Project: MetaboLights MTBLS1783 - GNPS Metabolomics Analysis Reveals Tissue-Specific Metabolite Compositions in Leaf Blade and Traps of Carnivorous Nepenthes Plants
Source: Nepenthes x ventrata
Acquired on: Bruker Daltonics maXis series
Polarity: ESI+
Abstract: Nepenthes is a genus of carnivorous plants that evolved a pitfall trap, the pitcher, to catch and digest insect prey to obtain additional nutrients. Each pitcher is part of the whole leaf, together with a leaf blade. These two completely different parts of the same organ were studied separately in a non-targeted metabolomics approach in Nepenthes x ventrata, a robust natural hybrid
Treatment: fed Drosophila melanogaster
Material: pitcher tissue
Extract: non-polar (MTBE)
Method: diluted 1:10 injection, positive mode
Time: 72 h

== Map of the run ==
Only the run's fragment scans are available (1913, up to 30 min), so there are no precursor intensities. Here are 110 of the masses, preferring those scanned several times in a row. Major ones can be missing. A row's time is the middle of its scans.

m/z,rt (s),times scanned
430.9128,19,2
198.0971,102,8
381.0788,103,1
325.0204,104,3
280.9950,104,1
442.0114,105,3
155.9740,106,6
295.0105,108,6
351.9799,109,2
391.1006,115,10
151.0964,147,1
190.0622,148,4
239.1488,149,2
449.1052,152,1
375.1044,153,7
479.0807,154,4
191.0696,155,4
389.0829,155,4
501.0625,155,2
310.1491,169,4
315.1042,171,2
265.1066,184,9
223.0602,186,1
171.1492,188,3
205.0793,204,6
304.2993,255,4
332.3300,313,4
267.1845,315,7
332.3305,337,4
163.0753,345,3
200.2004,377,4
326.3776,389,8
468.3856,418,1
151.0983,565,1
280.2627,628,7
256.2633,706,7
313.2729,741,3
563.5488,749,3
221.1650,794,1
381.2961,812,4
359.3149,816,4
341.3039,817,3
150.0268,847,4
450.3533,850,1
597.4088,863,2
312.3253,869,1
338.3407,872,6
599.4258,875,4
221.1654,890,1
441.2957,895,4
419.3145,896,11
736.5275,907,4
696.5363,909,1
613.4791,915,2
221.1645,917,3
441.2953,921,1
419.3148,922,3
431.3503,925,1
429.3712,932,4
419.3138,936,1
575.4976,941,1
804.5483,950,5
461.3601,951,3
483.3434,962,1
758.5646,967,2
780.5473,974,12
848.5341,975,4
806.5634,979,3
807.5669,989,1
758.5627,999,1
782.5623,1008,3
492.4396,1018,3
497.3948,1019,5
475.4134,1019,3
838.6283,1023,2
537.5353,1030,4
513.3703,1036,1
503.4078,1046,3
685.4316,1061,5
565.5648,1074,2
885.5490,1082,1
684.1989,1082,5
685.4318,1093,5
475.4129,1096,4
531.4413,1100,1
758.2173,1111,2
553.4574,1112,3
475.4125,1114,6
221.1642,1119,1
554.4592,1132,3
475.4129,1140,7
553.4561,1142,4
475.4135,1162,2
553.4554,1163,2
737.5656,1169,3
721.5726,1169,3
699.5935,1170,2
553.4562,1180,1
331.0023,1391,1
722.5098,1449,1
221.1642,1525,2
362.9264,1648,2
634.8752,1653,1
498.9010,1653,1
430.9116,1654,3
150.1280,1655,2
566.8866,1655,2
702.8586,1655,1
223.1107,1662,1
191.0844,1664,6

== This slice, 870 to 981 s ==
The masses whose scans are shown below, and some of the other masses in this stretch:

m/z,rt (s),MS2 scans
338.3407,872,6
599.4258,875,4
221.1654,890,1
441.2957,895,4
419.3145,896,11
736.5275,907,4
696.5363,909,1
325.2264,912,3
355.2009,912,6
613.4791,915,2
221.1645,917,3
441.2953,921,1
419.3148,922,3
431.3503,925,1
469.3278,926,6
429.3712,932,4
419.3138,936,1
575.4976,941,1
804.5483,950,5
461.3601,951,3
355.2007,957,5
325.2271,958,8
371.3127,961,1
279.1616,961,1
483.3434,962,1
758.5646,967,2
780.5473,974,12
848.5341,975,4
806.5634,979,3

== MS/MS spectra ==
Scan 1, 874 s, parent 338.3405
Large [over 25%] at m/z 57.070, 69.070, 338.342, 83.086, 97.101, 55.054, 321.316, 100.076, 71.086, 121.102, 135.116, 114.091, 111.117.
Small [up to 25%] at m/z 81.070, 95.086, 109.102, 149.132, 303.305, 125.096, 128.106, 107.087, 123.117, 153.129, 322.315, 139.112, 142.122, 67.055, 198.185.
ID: Ion C22H44NO+, likely [M+H]+ of C22H43NO; structure open. Likely class: Fatty Acyls.
Peak assignments:
- m/z 55.054 C4H7+
- m/z 57.070 C4H9+
- m/z 67.055 C5H7+
- m/z 69.070 C5H9+
- m/z 71.086 C5H11+
- m/z 81.070 C6H9+
- m/z 83.086 C6H11+
- m/z 95.086 C7H11+
- m/z 97.101 C7H13+
- m/z 100.076 C5H10NO+
- m/z 109.102 C8H13+
- m/z 111.117 C8H15+
- m/z 114.091 C6H12NO+
- m/z 121.102 C9H13+
- m/z 123.117 C9H15+
- m/z 125.096 C8H13O+
- m/z 128.106 C7H14NO+
- m/z 135.116 C10H15+
- m/z 139.112 C9H15O+ (loss of C13H29N)
- m/z 142.122 C8H16NO+ (loss of C14H28)
- m/z 149.132 C11H17+
- m/z 198.185 C12H24NO+ (loss of C10H20)
- m/z 303.305 C22H39+ (loss of H2O + NH3)
- m/z 321.316 C22H41O+ (loss of NH3)
- m/z 338.342 precursor

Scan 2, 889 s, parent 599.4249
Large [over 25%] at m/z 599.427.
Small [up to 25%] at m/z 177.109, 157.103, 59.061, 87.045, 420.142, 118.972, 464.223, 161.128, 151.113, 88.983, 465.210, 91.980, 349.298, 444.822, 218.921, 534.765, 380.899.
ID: Ion formula probably C35H60NaO6+. This scan alone may not settle the call.

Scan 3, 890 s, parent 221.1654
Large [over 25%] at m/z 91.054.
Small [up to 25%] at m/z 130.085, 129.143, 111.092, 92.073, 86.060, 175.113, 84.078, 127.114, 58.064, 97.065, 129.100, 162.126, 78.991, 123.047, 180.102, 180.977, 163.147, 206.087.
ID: By mass alone: 97.065 C6H9O+, 91.054 C7H7+, 86.060 C4H8NO+.

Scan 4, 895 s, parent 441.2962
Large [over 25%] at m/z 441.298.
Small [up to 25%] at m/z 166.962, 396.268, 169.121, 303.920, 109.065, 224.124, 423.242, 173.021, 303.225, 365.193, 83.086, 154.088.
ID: Ion formula probably C26H42NaO4+. This scan alone may not settle the call.

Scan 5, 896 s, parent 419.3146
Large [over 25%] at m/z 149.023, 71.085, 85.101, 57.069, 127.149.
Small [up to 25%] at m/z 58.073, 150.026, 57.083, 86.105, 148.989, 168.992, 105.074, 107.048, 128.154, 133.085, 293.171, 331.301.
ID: Ion C26H43O4+, likely [M+H]+ of C26H42O4; structure open. Likely class: Benzene and substituted derivatives.
Peak assignments:
- m/z 57.069 C4H9+
- m/z 71.085 C5H11+
- m/z 85.101 C6H13+
- m/z 107.048 C7H7O+
- m/z 127.149 C9H19+
- m/z 149.023 C8H5O3+

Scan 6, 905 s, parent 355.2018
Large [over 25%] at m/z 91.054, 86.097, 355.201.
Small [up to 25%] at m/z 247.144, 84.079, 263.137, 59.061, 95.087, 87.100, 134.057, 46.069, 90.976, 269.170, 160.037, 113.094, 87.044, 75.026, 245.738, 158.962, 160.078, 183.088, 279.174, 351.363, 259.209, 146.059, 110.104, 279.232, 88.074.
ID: The ion is C21H27N2O3+. This scan alone may not settle the call.
Peak assignments:
- m/z 59.061 C2H7N2+
- m/z 86.097 C5H12N+
- m/z 87.044 C4H7O2+
- m/z 91.054 C7H7+
- m/z 146.059 C9H8NO+
- m/z 247.144 C14H19N2O2+ (loss of C7H8O)
- m/z 279.174 C20H23O+ (loss of CH4N2O2)
- m/z 355.201 precursor

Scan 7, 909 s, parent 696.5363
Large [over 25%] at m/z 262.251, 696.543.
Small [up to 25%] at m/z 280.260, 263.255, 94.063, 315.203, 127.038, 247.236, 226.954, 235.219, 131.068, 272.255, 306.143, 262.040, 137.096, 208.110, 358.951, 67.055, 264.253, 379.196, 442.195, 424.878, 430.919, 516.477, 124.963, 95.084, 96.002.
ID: Ion formula probably C40H74NO8+.

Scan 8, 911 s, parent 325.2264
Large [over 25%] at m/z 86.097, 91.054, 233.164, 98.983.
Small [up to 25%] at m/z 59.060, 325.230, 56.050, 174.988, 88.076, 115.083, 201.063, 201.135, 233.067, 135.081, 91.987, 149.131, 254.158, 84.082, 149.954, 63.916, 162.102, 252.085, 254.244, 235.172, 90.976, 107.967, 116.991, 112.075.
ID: Likely Denatonium, CC[N+](CC)(CC(=O)Nc1c(C)cccc1C)Cc1ccccc1 (C21H29N2O, [M]+). Likely class: Carboxylic acids and derivatives.
Peak assignments:
- m/z 56.050 C3H6N+
- m/z 59.060 C2H7N2+
- m/z 84.082 C5H10N+
- m/z 86.097 C5H12N+
- m/z 88.076 C4H10NO+
- m/z 91.054 C7H7+ benzyl/tropylium
- m/z 112.075 C6H10NO+
- m/z 233.164 C14H21N2O+ (loss of C7H8)
- m/z 325.230 precursor
Ranked candidates for C21H29N2O [M]+:
- 0.85 Denatonium, CC[N+](CC)(CC(=O)Nc1c(C)cccc1C)Cc1ccccc1
- 0.15 something else

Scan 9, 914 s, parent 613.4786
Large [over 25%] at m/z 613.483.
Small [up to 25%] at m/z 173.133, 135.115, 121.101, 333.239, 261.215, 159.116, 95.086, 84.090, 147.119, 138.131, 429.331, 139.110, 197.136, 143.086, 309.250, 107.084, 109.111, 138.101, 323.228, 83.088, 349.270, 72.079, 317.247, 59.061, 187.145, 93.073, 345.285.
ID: The ion is C39H65O5+. This scan alone may not settle the call.

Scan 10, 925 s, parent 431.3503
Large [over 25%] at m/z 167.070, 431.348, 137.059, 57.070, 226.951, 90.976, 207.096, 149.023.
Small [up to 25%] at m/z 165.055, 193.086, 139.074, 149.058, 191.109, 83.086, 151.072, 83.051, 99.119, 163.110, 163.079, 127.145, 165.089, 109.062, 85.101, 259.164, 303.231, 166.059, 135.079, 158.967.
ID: By mass alone: 85.101 C6H13+, 57.070 C4H9+.

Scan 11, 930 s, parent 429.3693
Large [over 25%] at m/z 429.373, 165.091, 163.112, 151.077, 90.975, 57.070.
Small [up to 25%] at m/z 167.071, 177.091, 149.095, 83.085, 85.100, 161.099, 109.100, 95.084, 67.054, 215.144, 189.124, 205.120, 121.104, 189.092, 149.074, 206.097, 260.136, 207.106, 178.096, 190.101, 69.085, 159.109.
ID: The ion is C29H49O2+. This scan alone may not settle the call.

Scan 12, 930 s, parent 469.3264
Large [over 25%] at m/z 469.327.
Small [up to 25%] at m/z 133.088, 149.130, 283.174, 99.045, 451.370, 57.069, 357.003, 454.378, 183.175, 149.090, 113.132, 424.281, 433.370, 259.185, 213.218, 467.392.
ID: Ion formula probably C28H46NaO4+. This scan alone may not settle the call.

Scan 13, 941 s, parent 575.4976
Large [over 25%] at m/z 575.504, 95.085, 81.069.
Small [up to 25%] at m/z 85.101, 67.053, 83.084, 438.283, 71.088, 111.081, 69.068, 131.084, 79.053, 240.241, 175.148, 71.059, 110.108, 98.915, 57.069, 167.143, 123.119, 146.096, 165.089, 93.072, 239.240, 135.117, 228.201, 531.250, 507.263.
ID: By mass alone: 167.143 C11H19O+, 146.096 C10H12N+, 135.117 C10H15+, 111.081 C7H11O+, 95.085 C7H11+, 85.101 C6H13+, 81.069 C6H9+, 67.053 C5H7+. Tentative formulas, best first: C32H67N2O6+ 0.21.

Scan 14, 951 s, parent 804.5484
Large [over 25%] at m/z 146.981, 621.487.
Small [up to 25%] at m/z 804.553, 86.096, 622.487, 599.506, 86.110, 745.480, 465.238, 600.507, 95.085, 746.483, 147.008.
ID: Tentatively the lipid PC 36:4 (C44H80NO8P, [M+Na]+).
Peak assignments:
- m/z 86.096 C5H12N+
- m/z 95.085 C7H11+
- m/z 146.981 C2H5NaO4P+
- m/z 599.506 C42H65NO+•
- m/z 804.553 precursor

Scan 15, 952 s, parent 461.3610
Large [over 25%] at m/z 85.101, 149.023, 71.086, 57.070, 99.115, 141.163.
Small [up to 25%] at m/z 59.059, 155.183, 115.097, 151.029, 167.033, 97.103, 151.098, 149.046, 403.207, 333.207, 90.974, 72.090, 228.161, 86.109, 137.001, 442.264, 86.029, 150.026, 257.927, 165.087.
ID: [M+H]+ of C29H48O4; a weak lead is CC(C)CCCCCCCCOC(=O)c1ccccc1C(=O)OCCCCCCCC(C)C or something close to it. Likely class: Benzene and substituted derivatives.
Peak assignments:
- m/z 57.070 C4H9+
- m/z 71.086 C5H11+
- m/z 85.101 C6H13+
- m/z 141.163 C10H21+
- m/z 149.023 C8H5O3+
- m/z 167.033 C8H7O4+
Ranked candidates for C29H48O4 [M+H]+:
- 0.16 CC(C)CCCCCCCCOC(=O)c1ccccc1C(=O)OCCCCCCCC(C)C
- 0.08 1-O-decyl 2-O-undecyl benzene-1,2-dicarboxylate, CCCCCCCCCCCOC(=O)c1ccccc1C(=O)OCCCCCCCCCC
- 0.05 CC(C)CCCCCCCCCCOC(=O)c1ccccc1C(=O)OCCCCCC(C)C
- 0.04 1-O-decyl 2-O-(9-methyldecyl) benzene-1,2-dicarboxylate, CCCCCCCCCCOC(=O)c1ccccc1C(=O)OCCCCCCCCC(C)C
- 0.03 2-O-(8-methylnonyl) 1-O-undecyl benzene-1,2-dicarboxylate, CCCCCCCCCCCOC(=O)c1ccccc1C(=O)OCCCCCCCC(C)C
- 0.64 something else

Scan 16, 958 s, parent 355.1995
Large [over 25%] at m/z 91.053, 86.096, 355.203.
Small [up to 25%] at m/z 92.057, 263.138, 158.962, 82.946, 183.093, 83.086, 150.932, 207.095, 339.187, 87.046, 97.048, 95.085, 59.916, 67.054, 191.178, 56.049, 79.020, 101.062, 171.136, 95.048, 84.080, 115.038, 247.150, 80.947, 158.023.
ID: The ion is C21H27N2O3+. This scan alone may not settle the call.
Peak assignments:
- m/z 56.049 C3H6N+
- m/z 67.054 C5H7+
- m/z 83.086 C6H11+
- m/z 84.080 C5H10N+
- m/z 86.096 C5H12N+
- m/z 91.053 C7H7+
- m/z 95.048 C6H7O+
- m/z 95.085 C7H11+
- m/z 115.038 C5H7O3+
- m/z 263.138 C14H19N2O3+ (loss of C7H8)
- m/z 355.203 precursor

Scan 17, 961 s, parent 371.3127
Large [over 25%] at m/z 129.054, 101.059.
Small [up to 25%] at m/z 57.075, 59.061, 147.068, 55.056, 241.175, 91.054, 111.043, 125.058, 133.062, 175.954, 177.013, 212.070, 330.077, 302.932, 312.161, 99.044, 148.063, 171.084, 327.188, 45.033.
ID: By mass alone: 129.054 C6H9O3+, 99.044 C5H7O2+, 91.054 C7H7+, 59.061 C2H7N2+. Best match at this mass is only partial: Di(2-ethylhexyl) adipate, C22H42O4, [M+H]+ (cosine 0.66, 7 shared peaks).

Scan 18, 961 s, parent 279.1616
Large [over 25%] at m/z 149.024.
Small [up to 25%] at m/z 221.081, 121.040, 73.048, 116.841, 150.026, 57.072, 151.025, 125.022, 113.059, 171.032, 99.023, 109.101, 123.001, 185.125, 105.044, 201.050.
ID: By mass alone: 109.101 C8H13+, 105.044 C6H5N2+. Tentative formulas, best first: C13H27O4S+ 0.11.

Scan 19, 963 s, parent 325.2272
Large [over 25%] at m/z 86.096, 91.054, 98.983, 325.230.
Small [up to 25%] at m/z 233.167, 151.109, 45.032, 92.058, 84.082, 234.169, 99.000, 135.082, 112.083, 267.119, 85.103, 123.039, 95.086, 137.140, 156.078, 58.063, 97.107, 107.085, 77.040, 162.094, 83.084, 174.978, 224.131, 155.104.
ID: Likely Denatonium, CC[N+](CC)(CC(=O)Nc1c(C)cccc1C)Cc1ccccc1 (C21H29N2O, [M]+). This scan alone may not settle the call.
Peak assignments:
- m/z 86.096 C5H12N+
- m/z 91.054 C7H7+ benzyl/tropylium
- m/z 95.086 C7H11+
- m/z 107.085 C8H11+ (piece *c1c(C)cccc1C)
- m/z 325.230 precursor
Ranked candidates for C21H29N2O [M]+:
- 0.80 Denatonium, CC[N+](CC)(CC(=O)Nc1c(C)cccc1C)Cc1ccccc1
- 0.20 something else

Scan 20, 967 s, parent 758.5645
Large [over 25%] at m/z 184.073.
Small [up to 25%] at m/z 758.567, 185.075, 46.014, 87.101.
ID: [M+H]+ of PC 34:2, C42H80NO8P (rule-based lipid annotation).
Peak assignments:
- m/z 184.073 C5H15NO4P+
- m/z 758.567 precursor

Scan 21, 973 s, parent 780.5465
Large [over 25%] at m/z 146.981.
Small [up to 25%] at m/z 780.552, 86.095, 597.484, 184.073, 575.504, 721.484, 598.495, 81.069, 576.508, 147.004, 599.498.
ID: Ion formula probably C42H80NNaO8P+. Likely class: Glycerophospholipids.
Peak assignments:
- m/z 81.069 C6H9+
- m/z 86.095 C5H12N+
- m/z 146.981 C2H5NaO4P+
- m/z 575.504 C37H67O4+
- m/z 599.498 C37H68NaO4+ (loss of C5H12NO4P)
- m/z 780.552 precursor

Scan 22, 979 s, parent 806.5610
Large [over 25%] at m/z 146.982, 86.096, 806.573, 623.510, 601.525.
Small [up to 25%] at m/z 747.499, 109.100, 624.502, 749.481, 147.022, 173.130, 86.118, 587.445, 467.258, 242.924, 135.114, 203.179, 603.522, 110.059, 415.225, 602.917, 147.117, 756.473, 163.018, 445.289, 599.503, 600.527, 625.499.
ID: Ion formula probably C44H82NNaO8P+. This scan alone may not settle the call.
Peak assignments:
- m/z 86.096 C5H12N+
- m/z 110.059 C6H8NO+
- m/z 146.982 C2H5NaO4P+
- m/z 147.117 C11H15+
- m/z 203.179 C15H23+
- m/z 587.445 C33H64O6P+
- m/z 806.573 precursor

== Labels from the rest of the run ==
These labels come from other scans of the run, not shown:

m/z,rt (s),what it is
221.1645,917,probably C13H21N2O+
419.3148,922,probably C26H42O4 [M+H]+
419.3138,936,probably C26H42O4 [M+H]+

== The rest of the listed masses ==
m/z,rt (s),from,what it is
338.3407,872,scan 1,probably C22H43NO [M+H]+
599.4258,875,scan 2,tentatively C35H60NaO6+
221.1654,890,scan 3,unlabelled
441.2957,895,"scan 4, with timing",probably [M+Na]+ of the molecule that gives 419.3145 (C26H42O4)
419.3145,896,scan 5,probably C26H42O4 [M+H]+
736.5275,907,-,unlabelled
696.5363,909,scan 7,tentatively C40H74NO8+
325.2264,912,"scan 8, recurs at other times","likely Denatonium, C21H29N2O [M]+, usually a lab contaminant (perhaps background, or a peak's tail)"
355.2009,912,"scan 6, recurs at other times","probably C21H27N2O3+ (perhaps background, or a peak's tail)"
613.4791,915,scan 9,probably C39H65O5+
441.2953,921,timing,probably [M+Na]+ of the molecule that gives 419.3148 (C26H42O4)
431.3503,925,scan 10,unlabelled
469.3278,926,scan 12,tentatively C28H46NaO4+
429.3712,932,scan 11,probably C29H49O2+
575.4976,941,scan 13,unlabelled
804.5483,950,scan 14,"tentatively PC 36:4, C44H80NO8P [M+Na]+"
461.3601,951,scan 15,"tentatively CC(C)CCCCCCCCOC(=O)c1ccccc1C(=O)OCCCCCCCC(C)C or an isomer, C29H48O4 [M+H]+, usually a lab contaminant"
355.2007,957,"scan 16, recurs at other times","probably C21H27N2O3+ (perhaps background, or a peak's tail)"
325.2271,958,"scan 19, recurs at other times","likely Denatonium, C21H29N2O [M]+, usually a lab contaminant (perhaps background, or a peak's tail)"
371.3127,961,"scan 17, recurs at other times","unlabelled (perhaps background, or a peak's tail)"
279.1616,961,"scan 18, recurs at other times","unlabelled (perhaps background, or a peak's tail)"
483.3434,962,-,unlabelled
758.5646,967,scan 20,"PC 34:2, C42H80NO8P [M+H]+"
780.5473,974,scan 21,tentatively C42H80NNaO8P+
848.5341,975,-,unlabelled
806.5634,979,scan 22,tentatively C44H82NNaO8P+

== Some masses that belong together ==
- At 896 s, 2 masses probably come from one molecule, C26H42O4: 419.3145 [M+H]+ and 441.2957 [M+Na]+.
- At 922 s, 2 masses probably come from one molecule, C26H42O4: 419.3148 [M+H]+ and 441.2953 [M+Na]+.